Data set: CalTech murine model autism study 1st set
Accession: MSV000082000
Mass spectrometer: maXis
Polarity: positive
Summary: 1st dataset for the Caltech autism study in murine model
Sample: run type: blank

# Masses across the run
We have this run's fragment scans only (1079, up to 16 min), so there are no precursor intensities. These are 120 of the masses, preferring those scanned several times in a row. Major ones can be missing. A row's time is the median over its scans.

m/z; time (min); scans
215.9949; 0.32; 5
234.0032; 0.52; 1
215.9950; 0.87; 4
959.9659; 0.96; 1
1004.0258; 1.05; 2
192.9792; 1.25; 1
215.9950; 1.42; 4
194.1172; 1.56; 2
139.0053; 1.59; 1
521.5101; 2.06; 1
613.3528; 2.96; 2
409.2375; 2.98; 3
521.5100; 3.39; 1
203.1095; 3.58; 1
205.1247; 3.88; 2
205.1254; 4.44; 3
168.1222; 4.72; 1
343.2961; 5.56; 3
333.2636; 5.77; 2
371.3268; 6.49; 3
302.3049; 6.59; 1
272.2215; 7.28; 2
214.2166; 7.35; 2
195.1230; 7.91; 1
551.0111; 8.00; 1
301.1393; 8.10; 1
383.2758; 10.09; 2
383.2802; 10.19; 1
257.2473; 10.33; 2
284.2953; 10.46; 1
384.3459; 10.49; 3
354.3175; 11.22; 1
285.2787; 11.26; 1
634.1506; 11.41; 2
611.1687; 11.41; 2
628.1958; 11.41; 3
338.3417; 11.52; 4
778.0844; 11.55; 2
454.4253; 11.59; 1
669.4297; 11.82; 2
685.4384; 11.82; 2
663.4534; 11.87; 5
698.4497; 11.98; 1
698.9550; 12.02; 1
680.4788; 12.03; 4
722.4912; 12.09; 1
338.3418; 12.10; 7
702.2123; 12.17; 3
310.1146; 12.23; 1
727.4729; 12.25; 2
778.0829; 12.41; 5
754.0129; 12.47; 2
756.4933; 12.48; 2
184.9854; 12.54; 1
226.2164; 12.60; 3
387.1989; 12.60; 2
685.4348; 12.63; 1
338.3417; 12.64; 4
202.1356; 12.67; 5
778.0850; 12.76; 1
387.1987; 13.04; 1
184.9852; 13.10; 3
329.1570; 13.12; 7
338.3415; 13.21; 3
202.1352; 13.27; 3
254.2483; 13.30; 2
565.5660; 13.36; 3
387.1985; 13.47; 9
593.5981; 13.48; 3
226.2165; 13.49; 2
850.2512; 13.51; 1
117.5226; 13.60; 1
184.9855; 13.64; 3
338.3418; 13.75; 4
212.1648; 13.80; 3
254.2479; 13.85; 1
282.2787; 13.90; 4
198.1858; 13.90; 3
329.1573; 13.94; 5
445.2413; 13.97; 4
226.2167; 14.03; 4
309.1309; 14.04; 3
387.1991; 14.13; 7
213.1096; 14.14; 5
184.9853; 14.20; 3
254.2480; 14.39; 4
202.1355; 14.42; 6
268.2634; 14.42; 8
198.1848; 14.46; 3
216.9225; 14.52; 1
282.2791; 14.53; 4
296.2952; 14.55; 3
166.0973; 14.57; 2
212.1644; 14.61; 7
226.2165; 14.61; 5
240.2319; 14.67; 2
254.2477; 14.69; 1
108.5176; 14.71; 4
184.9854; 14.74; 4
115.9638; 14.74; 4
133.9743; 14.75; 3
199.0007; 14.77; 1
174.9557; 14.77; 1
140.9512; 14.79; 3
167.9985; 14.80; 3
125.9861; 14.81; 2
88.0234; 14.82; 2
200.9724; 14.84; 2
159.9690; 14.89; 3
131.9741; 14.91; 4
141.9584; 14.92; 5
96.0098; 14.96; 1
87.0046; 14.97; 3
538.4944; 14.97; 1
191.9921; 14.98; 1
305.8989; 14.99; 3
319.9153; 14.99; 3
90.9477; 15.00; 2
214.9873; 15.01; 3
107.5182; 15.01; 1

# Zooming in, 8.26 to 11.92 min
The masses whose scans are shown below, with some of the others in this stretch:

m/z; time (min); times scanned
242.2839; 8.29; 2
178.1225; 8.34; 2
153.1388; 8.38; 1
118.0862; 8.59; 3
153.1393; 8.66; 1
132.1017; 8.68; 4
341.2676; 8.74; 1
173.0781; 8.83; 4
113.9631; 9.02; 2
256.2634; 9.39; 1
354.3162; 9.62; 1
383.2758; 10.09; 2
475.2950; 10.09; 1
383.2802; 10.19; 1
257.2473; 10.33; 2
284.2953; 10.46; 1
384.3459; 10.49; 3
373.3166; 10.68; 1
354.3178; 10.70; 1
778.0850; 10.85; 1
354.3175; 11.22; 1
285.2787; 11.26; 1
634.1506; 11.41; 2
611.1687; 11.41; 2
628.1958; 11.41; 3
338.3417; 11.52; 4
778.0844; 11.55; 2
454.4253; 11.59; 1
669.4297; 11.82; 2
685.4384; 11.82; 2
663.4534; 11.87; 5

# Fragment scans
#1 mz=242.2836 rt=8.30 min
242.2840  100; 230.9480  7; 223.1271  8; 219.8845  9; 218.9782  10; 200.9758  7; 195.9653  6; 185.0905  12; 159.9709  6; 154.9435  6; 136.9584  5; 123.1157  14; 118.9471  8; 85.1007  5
Ion formula C16H36N+; adduct and structure open.

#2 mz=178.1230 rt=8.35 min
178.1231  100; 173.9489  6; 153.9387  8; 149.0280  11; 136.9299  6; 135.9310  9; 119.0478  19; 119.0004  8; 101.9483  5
Ion formula C11H16NO+; adduct and structure open. A better scan would help confirm this.

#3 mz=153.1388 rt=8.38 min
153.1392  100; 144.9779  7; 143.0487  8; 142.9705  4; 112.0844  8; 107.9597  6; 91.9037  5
Ion formula probably C9H17N2+. A better scan would help confirm this.

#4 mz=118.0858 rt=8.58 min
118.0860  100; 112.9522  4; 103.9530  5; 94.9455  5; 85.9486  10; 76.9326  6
Ion formula probably C5H12NO2+.

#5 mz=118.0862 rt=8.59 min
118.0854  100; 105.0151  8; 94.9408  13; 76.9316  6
Ion formula probably C5H12NO2+.

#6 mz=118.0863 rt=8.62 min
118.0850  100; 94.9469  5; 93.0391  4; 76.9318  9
Ion formula probably C5H12NO2+.

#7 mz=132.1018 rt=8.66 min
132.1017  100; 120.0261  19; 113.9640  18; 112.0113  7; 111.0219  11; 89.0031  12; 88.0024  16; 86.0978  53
Ion formula C6H14NO2+; adduct and structure open. A better scan would help confirm this.

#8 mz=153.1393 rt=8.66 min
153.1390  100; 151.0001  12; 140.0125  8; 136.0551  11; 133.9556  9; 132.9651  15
Ion formula probably C9H17N2+. A better scan would help confirm this.

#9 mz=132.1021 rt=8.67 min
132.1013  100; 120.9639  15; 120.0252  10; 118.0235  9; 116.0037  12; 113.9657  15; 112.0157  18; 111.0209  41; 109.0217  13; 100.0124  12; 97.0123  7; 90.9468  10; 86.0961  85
[M+H]+ of C6H13NO2; a weak lead is Leucine, CC(C)CC(N)C(=O)O or something close to it.

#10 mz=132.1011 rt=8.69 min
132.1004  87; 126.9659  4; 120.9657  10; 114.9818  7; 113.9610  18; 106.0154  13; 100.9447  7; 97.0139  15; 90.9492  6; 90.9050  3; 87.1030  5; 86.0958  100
[M+H]+ of C6H13NO2; a weak lead is Leucine, CC(C)CC(N)C(=O)O or something close to it. Likely class: Carboxylic acids and derivatives. A better scan would help confirm this.
Annotated peaks:
- 132.1004 C6H14NO2+ precursor
- 86.0958 C5H12N+

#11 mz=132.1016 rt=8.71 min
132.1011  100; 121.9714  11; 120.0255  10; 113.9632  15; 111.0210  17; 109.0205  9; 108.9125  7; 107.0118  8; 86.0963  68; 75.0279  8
Ion formula C6H14NO2+; adduct and structure open. A better scan would help confirm this.

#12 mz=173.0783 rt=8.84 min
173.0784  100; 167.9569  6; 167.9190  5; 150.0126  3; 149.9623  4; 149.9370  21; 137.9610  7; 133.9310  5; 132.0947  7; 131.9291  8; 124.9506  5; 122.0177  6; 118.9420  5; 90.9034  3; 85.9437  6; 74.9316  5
Ion formula probably C6H14NaO4+. This spectrum alone may not be enough to confirm it.

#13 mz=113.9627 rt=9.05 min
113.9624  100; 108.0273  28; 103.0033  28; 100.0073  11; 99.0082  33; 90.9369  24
Probably not a sample metabolite as such: iron adduct ion, FeC2H4NO+. A better scan would help confirm this.

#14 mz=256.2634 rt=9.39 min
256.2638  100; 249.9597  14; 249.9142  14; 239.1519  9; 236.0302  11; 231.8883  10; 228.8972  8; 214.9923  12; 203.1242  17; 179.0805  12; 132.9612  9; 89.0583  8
Ion formula probably C16H34NO+.

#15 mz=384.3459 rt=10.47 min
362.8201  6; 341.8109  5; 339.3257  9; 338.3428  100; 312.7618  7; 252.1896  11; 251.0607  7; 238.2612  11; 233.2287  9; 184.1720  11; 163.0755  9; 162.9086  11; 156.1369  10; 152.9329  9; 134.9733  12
Ion formula C23H46NO3+; adduct and structure open.
Annotated peaks:
- 339.3257 C22H43O2+
- 338.3428 C22H44NO+
- 156.1369 C9H18NO+

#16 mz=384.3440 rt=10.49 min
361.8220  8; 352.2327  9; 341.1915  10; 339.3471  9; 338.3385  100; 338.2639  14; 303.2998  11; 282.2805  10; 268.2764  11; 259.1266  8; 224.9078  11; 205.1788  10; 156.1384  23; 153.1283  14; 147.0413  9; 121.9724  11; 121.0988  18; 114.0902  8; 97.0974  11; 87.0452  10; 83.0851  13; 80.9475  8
Ion formula C23H46NO3+; adduct and structure open. A better scan would help confirm this.
Annotated peaks:
- 338.3385 C22H44NO+
- 205.1788 C11H25O3+
- 156.1384 C9H18NO+
- 114.0902 C6H12NO+
- 83.0851 C6H11+

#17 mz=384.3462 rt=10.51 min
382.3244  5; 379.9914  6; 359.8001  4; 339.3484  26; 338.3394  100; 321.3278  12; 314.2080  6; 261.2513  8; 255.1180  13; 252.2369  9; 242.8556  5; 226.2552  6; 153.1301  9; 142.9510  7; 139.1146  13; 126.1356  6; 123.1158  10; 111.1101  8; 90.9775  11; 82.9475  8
Ion formula C23H46NO3+; adduct and structure open.
Annotated peaks:
- 338.3394 C22H44NO+
- 123.1158 C9H15+

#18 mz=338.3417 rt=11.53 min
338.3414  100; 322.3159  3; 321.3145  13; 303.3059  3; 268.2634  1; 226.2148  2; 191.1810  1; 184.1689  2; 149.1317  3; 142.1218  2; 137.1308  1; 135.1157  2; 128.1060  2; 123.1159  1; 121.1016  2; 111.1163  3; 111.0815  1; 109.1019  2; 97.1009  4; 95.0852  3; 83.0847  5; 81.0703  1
[M+H]+ of FA 22:1 amide, C22H43NO.
Annotated peaks:
- 338.3414 C22H44NO+ precursor
- 321.3145 C22H41O+
- 268.2634 C17H34NO+
- 226.2148 C14H28NO+
- 184.1689 C11H22NO+
- 149.1317 C11H17+
- 142.1218 C8H16NO+
- 137.1308 C10H17+
- 135.1157 C10H15+
- 128.1060 C7H14NO+
- 123.1159 C9H15+
- 121.1016 C9H13+
- 111.1163 C8H15+
- 109.1019 C8H13+
- 97.1009 C7H13+
- 95.0852 C7H11+
- 83.0847 C6H11+
- 81.0703 C6H9+

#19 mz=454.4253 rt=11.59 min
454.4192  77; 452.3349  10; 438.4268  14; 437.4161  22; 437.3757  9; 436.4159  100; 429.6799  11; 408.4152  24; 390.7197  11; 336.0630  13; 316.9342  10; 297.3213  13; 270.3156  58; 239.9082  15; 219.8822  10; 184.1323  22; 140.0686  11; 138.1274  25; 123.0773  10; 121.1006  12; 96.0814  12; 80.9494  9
Formula candidates: C28H56NO3+, score 0.91. The first would be C28H55NO3 as [M+H]+. Under C28H56NO3+: peaks explained: 436.4159 C28H54NO2+, 270.3156 C18H40N+, 184.1323 C10H18NO2+, 138.1274 C9H16N+, 121.1006 C9H13+, 96.0814 C6H10N+. Precursor loses H2O to 436.4159.

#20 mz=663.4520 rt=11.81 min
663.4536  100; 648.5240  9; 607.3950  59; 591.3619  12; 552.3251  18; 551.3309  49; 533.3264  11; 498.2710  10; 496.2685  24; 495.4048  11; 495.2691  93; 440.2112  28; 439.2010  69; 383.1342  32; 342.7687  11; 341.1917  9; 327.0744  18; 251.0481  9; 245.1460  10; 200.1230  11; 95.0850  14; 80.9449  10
Ion formula C42H64O4P+; adduct and structure open.

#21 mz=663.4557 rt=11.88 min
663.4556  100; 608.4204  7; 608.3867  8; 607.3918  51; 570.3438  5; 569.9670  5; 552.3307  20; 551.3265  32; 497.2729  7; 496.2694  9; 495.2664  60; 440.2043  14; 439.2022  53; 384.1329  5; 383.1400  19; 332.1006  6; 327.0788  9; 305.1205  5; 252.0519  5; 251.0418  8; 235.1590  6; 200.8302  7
Tentative: Tris(2,4-di-tert-butylphenyl)phosphate (C42H63O4P, [M+H]+), CC(C)(C)c1ccc(OP(=O)(Oc2ccc(C(C)(C)C)cc2C(C)(C)C)Oc2ccc(C(C)(C)C)cc2C(C)(C)C)c(C(C)(C)C)c1, or a close isomer.
Annotated peaks:
- 663.4556 C42H64O4P+ precursor
- 607.3918 C38H56O4P+
- 552.3307 C34H49O4P+•
- 551.3265 C34H48O4P+
- 495.2664 C30H40O4P+
- 439.2022 C26H32O4P+
- 383.1400 C22H24O4P+

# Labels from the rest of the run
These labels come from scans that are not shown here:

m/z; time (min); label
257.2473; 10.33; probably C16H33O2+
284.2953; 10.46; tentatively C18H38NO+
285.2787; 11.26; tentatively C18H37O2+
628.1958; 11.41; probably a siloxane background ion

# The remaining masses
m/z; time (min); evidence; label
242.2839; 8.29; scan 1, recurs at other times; probably C16H36N+ (perhaps background, or a peak's tail)
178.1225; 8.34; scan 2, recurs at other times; probably C11H16NO+ (perhaps background, or a peak's tail)
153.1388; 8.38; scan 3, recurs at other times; tentatively C9H17N2+ (perhaps background, or a peak's tail)
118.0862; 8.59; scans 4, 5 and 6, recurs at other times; tentatively C5H12NO2+ (perhaps background, or a peak's tail)
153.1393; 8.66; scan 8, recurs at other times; tentatively C9H17N2+ (perhaps background, or a peak's tail)
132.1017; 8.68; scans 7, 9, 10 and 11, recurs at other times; tentatively Leucine or an isomer, C6H13NO2 [M+H]+ (perhaps background, or a peak's tail)
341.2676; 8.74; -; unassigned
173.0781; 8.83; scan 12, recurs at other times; tentatively C6H14NaO4+ (perhaps background, or a peak's tail)
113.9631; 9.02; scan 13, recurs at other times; probably an iron adduct ion (perhaps background, or a peak's tail)
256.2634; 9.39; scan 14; tentatively C16H34NO+
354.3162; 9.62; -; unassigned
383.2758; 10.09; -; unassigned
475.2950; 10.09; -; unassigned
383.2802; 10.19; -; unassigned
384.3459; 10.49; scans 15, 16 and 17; C23H46NO3+
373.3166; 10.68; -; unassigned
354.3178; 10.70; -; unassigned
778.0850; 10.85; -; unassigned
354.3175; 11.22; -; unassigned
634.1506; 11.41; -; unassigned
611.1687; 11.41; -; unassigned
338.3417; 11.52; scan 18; FA 22:1 amide, C22H43NO [M+H]+, usually a lab contaminant
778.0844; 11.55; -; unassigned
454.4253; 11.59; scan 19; unassigned
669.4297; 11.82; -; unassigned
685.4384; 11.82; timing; probably [M+Na]+ of the molecule that gives 663.4534 (tentatively Tris(2,4-di-tert-butylphenyl)phosphate or an isomer), usually a lab contaminant
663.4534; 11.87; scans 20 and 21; tentatively Tris(2,4-di-tert-butylphenyl)phosphate or an isomer, C42H63O4P [M+H]+, usually a lab contaminant

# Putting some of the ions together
- At 11.87 min, 2 masses probably come from one molecule, tentatively Tris(2,4-di-tert-butylphenyl)phosphate or an isomer (C42H63O4P), usually a lab contaminant: 663.4534 [M+H]+ and 685.4384 [M+Na]+.